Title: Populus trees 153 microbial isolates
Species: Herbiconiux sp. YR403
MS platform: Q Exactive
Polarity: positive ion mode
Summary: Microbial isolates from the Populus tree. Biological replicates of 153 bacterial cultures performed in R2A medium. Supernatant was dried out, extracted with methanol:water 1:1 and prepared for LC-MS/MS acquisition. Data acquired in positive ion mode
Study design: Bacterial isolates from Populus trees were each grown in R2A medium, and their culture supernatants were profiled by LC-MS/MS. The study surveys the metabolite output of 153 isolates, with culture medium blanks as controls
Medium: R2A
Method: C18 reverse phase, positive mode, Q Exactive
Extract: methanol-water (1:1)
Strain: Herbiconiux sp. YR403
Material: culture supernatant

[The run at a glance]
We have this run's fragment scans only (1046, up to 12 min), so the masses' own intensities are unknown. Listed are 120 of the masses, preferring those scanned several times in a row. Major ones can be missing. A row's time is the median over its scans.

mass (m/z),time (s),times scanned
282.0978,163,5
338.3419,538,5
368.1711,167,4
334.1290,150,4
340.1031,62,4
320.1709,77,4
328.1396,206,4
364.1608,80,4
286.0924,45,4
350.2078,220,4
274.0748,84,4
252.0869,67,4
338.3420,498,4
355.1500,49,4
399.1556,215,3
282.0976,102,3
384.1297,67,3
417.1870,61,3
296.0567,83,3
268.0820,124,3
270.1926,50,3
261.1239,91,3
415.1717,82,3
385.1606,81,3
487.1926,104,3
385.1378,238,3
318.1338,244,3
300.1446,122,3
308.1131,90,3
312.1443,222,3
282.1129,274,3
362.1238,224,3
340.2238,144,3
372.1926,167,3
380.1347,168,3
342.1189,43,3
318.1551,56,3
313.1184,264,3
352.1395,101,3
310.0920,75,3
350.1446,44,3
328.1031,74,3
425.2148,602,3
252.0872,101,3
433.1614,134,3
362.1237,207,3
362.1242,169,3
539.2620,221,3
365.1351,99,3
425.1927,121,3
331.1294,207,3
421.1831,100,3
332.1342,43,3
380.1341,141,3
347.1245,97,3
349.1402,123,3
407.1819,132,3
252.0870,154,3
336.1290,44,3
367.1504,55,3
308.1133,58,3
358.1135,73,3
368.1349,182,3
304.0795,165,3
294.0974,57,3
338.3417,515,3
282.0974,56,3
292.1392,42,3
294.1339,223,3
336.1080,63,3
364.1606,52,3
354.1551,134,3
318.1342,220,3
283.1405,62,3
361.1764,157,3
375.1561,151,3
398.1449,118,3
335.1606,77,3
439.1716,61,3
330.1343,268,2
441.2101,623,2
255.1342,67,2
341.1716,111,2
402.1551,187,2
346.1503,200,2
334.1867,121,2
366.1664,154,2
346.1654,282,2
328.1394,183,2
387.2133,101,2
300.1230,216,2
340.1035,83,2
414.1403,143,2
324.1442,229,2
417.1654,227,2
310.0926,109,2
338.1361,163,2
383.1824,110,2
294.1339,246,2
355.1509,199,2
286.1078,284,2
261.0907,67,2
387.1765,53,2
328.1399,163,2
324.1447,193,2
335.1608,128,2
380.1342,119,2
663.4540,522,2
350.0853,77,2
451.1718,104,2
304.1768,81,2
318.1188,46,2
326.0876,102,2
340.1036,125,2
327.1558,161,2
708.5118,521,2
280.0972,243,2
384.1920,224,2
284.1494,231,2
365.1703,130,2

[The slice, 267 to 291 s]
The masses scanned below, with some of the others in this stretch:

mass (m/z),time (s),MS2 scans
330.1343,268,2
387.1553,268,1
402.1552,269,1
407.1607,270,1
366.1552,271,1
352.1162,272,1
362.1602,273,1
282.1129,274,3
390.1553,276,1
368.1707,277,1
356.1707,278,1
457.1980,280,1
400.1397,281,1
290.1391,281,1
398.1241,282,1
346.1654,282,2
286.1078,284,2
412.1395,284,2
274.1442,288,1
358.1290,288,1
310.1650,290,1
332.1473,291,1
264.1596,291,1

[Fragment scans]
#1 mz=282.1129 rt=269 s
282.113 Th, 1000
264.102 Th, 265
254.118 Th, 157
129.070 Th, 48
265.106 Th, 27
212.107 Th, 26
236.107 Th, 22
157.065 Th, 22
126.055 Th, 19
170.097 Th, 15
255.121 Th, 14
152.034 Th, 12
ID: Ion C17H16NO3+, likely [M+H]+ of C17H15NO3; structure open. Confidence 0.96.
Peaks: 129.070 C10H9+; 152.034 C7H6NO3+; 157.065 C11H9O+; 170.097 C12H12N+; 212.107 C14H14NO+ (C3H2O2 lost); 236.107 C16H14NO+ (CH2O2 lost); 254.118 C16H16NO2+ (CO lost); 264.102 C17H14NO2+ (H2O lost); 282.113 C17H16NO3+ precursor

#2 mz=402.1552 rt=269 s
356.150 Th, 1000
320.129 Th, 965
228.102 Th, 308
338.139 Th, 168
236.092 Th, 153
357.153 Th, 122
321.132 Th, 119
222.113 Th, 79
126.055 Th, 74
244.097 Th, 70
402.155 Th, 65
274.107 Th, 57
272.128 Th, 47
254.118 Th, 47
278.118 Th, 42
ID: Ion C21H24NO7+, likely [M+H]+ of C21H23NO7; structure open. Confidence 0.97.
Peaks: 222.113 C12H16NO3+; 228.102 C14H14NO2+; 236.092 C12H14NO4+; 244.097 C14H14NO3+; 254.118 C16H16NO2+; 272.128 C16H18NO3+; 274.107 C15H16NO4+; 278.118 C18H16NO2+; 320.129 C20H18NO3+; 338.139 C20H20NO4+ (CH2O2 + H2O lost); 356.150 C20H22NO5+ (CH2O2 lost); 402.155 C21H24NO7+ precursor

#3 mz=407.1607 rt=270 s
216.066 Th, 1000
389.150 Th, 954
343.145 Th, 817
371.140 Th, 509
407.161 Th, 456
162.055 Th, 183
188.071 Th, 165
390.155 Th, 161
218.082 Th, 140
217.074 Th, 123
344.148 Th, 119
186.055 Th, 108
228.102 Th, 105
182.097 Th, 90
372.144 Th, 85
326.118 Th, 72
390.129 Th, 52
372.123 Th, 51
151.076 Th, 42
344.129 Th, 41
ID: Ion C23H23N2O5+, likely [M+H]+ of C23H22N2O5; structure open. Confidence 0.83.
Peaks: 151.076 C9H11O2+; 162.055 C9H8NO2+; 182.097 C13H12N+; 186.055 C11H8NO2+; 188.071 C11H10NO2+; 216.066 C12H10NO3+; 217.074 C12H11NO3+•; 218.082 C12H12NO3+; 228.102 C14H14NO2+; 326.118 C22H16NO2+; 343.145 C22H19N2O2+ (CH2O2 + H2O lost); 344.129 C22H18NO3+ (CH5NO2 lost); 371.140 C23H19N2O3+ (2 H2O lost); 372.123 C23H18NO4+ (H2O + NH3 lost); 389.150 C23H21N2O4+ (H2O lost); 407.161 C23H23N2O5+ precursor

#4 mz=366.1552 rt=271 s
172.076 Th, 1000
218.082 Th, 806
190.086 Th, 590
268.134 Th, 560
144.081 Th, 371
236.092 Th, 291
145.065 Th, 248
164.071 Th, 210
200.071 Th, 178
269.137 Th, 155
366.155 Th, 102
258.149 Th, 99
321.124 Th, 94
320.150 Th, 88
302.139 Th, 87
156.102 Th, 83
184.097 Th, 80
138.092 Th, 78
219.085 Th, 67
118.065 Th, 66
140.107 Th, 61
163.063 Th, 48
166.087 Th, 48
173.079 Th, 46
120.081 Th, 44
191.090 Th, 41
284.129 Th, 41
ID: Best ion formula, uncertain: C18H24NO7+. Confidence 0.88.
Peaks: 118.065 C8H8N+; 120.081 C8H10N+; 138.092 C8H12NO+; 140.107 C8H14NO+; 144.081 C10H10N+; 145.065 C10H9O+; 156.102 C8H14NO2+; 164.071 C9H10NO2+; 166.087 C9H12NO2+; 172.076 C11H10NO+; 184.097 C9H14NO3+; 190.086 C11H12NO2+; 200.071 C12H10NO2+; 218.082 C12H12NO3+; 236.092 C12H14NO4+; 258.149 C16H20NO2+; 268.134 C17H18NO2+; 284.129 C17H18NO3+; 302.139 C17H20NO4+ (CH2O2 + H2O lost); 320.150 C17H22NO5+ (CH2O2 lost); 366.155 C18H24NO7+ precursor

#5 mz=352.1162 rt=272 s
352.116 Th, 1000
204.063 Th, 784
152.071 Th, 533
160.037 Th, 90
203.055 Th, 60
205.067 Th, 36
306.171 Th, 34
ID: Ion C18H19NNaO5+, likely [M+Na]+ of C18H19NO5; structure open. This ion alone may not settle the call. Confidence 0.87.
Peaks: 152.071 C8H10NO2+; 160.037 C7H7NNaO2+; 204.063 C9H11NNaO3+; 352.116 C18H19NNaO5+ precursor

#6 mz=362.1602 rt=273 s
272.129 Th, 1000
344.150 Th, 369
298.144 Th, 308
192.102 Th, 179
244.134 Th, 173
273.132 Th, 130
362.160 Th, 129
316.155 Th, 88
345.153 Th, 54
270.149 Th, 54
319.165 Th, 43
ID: Composition C19H24NO6+; not identified further. Confidence 0.99.
Peaks: 192.102 C11H14NO2+; 244.134 C15H18NO2+; 270.149 C17H20NO2+ (C2H4O4 lost); 272.129 C16H18NO3+ (C3H6O3 lost); 298.144 C18H20NO3+ (CH2O2 + H2O lost); 316.155 C18H22NO4+ (CH2O2 lost); 344.150 C19H22NO5+ (H2O lost); 362.160 C19H24NO6+ precursor

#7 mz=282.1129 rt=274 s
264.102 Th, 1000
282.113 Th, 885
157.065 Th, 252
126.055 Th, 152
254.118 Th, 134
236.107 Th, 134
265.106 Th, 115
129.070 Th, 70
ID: Ion C17H16NO3+, likely [M+H]+ of C17H15NO3; structure open. Confidence 0.96.
Peaks: 129.070 C10H9+; 157.065 C11H9O+; 236.107 C16H14NO+ (CH2O2 lost); 254.118 C16H16NO2+ (CO lost); 264.102 C17H14NO2+ (H2O lost); 282.113 C17H16NO3+ precursor

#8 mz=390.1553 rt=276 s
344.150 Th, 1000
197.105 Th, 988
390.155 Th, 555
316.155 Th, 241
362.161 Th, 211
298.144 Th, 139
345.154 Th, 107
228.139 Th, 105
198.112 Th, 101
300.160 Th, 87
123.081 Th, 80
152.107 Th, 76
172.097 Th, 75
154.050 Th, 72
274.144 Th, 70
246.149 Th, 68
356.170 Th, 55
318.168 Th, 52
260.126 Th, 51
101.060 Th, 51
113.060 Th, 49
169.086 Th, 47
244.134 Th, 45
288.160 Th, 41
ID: Ion C20H24NO7+, likely [M+H]+ of C20H23NO7; structure open. Confidence 0.86.
Peaks: 101.060 C5H9O2+; 113.060 C6H9O2+; 123.081 C8H11O+; 152.107 C9H14NO+; 154.050 C7H8NO3+; 169.086 C9H13O3+; 172.097 C8H14NO3+; 197.105 C10H15NO3+•; 198.112 C10H16NO3+; 228.139 C15H18NO+; 244.134 C15H18NO2+; 246.149 C15H20NO2+; 274.144 C16H20NO3+; 288.160 C17H22NO3+; 298.144 C18H20NO3+ (C2H4O4 lost); 300.160 C18H22NO3+ (C2H2O4 lost); 316.155 C18H22NO4+ (C2H2O3 lost); 344.150 C19H22NO5+ (CH2O2 lost); 362.161 C19H24NO6+ (CO lost); 390.155 C20H24NO7+ precursor

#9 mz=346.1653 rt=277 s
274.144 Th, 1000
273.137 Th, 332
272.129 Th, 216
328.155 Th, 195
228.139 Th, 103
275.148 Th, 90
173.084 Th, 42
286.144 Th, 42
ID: Ion C19H24NO5+, likely [M+H]+ of C19H23NO5; structure open. Confidence 0.86.
Peaks: 228.139 C15H18NO+; 272.129 C16H18NO3+ (C3H6O2 lost); 273.137 C16H19NO3+•; 274.144 C16H20NO3+ (C3H4O2 lost); 286.144 C17H20NO3+ (C2H4O2 lost); 328.155 C19H22NO4+ (H2O lost)

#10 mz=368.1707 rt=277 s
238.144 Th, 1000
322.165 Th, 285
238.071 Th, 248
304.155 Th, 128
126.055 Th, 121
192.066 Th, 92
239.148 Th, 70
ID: Best ion formula, uncertain: C18H26NO7+. Confidence 0.87.
Peaks: 192.066 C10H10NO3+; 238.071 C11H12NO5+; 238.144 C13H20NO3+; 304.155 C17H22NO4+ (CH2O2 + H2O lost); 322.165 C17H24NO5+ (CH2O2 lost)

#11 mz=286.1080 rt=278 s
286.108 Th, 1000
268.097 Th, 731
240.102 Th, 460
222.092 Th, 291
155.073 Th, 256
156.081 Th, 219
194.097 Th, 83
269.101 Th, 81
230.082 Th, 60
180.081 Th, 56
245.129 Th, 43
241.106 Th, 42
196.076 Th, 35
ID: Ion C16H16NO4+, likely [M+H]+ of C16H15NO4; structure open. Confidence 0.86.
Peaks: 155.073 C11H9N+•; 156.081 C11H10N+; 180.081 C13H10N+; 194.097 C14H12N+ (C2H4O4 lost); 196.076 C13H10NO+ (C3H6O3 lost); 222.092 C15H12NO+ (CH2O2 + H2O lost); 230.082 C13H12NO3+ (C3H4O lost); 240.102 C15H14NO2+ (CH2O2 lost); 268.097 C16H14NO3+ (H2O lost); 286.108 C16H16NO4+ precursor

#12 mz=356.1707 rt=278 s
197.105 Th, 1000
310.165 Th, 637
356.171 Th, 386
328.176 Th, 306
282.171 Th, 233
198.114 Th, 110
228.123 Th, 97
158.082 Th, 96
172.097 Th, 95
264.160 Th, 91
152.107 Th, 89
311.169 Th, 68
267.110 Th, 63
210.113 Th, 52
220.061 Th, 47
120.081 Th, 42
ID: Best ion formula, uncertain: C17H26NO7+. Confidence 0.81.
Peaks: 120.081 C8H10N+; 152.107 C9H14NO+; 158.082 C7H12NO3+; 172.097 C8H14NO3+; 197.105 C10H15NO3+•; 210.113 C11H16NO3+; 228.123 C11H18NO4+; 264.160 C15H22NO3+ (C2H4O4 lost); 282.171 C15H24NO4+ (C2H2O3 lost); 310.165 C16H24NO5+ (CH2O2 lost); 328.176 C16H26NO6+ (CO lost); 356.171 C17H26NO7+ precursor

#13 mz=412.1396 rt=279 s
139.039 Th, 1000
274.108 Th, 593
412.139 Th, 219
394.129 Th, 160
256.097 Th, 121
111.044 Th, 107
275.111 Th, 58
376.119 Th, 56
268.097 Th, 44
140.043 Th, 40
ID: Ion C22H22NO7+, likely [M+H]+ of C22H21NO7; structure open. Confidence 0.74.
Peaks: 111.044 C6H7O2+; 139.039 C7H7O3+; 256.097 C15H14NO3+; 268.097 C16H14NO3+; 274.108 C15H16NO4+; 376.119 C22H18NO5+ (2 H2O lost); 394.129 C22H20NO6+ (H2O lost); 412.139 C22H22NO7+ precursor

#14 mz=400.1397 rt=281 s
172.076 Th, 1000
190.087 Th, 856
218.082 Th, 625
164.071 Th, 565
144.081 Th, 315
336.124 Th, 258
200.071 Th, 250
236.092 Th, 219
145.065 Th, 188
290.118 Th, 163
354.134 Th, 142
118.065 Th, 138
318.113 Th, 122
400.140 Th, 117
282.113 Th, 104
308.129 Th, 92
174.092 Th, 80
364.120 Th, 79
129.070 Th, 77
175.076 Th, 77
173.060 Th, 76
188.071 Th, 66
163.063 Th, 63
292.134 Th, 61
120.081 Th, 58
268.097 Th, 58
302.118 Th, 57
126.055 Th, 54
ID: Ion C21H22NO7+, likely [M+H]+ of C21H21NO7; structure open. Confidence 0.82.
Structure candidates for C21H21NO7 [M+H]+, most likely first: COc1cccc(OC)c1OC(=O)C1CC(=O)N(c2ccc3c(c2)OCCO3)C1: 20%; something else: 80%
Peaks: 118.065 C8H8N+; 120.081 C8H10N+; 129.070 C10H9+; 144.081 C10H10N+; 145.065 C10H9O+; 164.071 C9H10NO2+; 172.076 C11H10NO+; 173.060 C11H9O2+; 174.092 C11H12NO+; 175.076 C11H11O2+; 188.071 C11H10NO2+; 190.087 C11H12NO2+; 200.071 C12H10NO2+; 218.082 C12H12NO3+; 236.092 C12H14NO4+; 268.097 C16H14NO3+; 282.113 C17H16NO3+; 290.118 C19H16NO2+; 292.134 C19H18NO2+; 302.118 C20H16NO2+; 308.129 C19H18NO3+ (C2H4O4 lost); 318.113 C20H16NO3+; 336.124 C20H18NO4+ (CH2O2 + H2O lost); 354.134 C20H20NO5+ (CH2O2 lost); 400.140 C21H22NO7+ precursor

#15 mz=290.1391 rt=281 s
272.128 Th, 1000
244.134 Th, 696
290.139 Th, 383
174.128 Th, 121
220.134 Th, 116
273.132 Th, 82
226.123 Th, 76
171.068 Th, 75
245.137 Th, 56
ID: Ion C16H20NO4+, likely [M+H]+ of C16H19NO4; structure open. Confidence 0.88.
Peaks: 174.128 C12H16N+; 220.134 C13H18NO2+ (C3H2O2 lost); 226.123 C15H16NO+ (CH2O2 + H2O lost); 244.134 C15H18NO2+ (CH2O2 lost); 272.128 C16H18NO3+ (H2O lost); 290.139 C16H20NO4+ precursor

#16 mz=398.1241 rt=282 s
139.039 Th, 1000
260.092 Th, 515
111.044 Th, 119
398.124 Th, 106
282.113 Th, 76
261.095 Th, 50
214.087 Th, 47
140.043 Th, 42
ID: Ion C21H20NO7+, likely [M+H]+ of C21H19NO7; structure open. Confidence 0.93.
Peaks: 111.044 C6H7O2+; 139.039 C7H7O3+; 214.087 C13H12NO2+; 260.092 C14H14NO4+; 282.113 C17H16NO3+; 398.124 C21H20NO7+ precursor

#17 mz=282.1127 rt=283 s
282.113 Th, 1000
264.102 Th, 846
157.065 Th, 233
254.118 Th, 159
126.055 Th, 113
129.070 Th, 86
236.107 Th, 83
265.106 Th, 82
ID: Ion C17H16NO3+, likely [M+H]+ of C17H15NO3; structure open. Confidence 0.95.
Peaks: 129.070 C10H9+; 157.065 C11H9O+; 236.107 C16H14NO+ (CH2O2 lost); 254.118 C16H16NO2+ (CO lost); 264.102 C17H14NO2+ (H2O lost); 282.113 C17H16NO3+ precursor

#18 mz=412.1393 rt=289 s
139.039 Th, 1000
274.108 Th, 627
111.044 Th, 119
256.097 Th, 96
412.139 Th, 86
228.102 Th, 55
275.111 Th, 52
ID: Ion C22H22NO7+, likely [M+H]+ of C22H21NO7; structure open. Confidence 0.74.
Peaks: 111.044 C6H7O2+; 139.039 C7H7O3+; 228.102 C14H14NO2+; 256.097 C15H14NO3+; 274.108 C15H16NO4+; 412.139 C22H22NO7+ precursor

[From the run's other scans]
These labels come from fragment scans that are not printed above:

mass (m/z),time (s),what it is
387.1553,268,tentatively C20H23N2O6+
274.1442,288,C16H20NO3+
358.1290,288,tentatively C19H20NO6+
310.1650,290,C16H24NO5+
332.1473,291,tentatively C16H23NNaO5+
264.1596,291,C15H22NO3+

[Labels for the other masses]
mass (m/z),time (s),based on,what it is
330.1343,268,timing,probably [M+H]+ of the molecule that gives 352.1162 (C18H19NO5)
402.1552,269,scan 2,probably C21H23NO7 [M+H]+
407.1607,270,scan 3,probably C23H22N2O5 [M+H]+
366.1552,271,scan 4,tentatively C18H24NO7+
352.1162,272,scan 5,probably C18H19NO5 [M+Na]+
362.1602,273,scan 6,C19H24NO6+
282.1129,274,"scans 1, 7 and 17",probably C17H15NO3 [M+H]+
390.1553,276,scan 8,probably C20H23NO7 [M+H]+
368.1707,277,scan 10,tentatively C18H26NO7+
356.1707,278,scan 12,tentatively C17H26NO7+
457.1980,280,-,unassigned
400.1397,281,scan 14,probably C21H21NO7 [M+H]+
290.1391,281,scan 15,probably C16H19NO4 [M+H]+
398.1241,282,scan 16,probably C21H19NO7 [M+H]+
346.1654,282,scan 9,probably C19H23NO5 [M+H]+
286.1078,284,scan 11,probably C16H15NO4 [M+H]+
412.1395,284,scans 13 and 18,probably C22H21NO7 [M+H]+

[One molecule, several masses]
- At 272 s, 2 masses probably come from one molecule, C18H19NO5: 352.1162 [M+Na]+ and 330.1343 [M+H]+.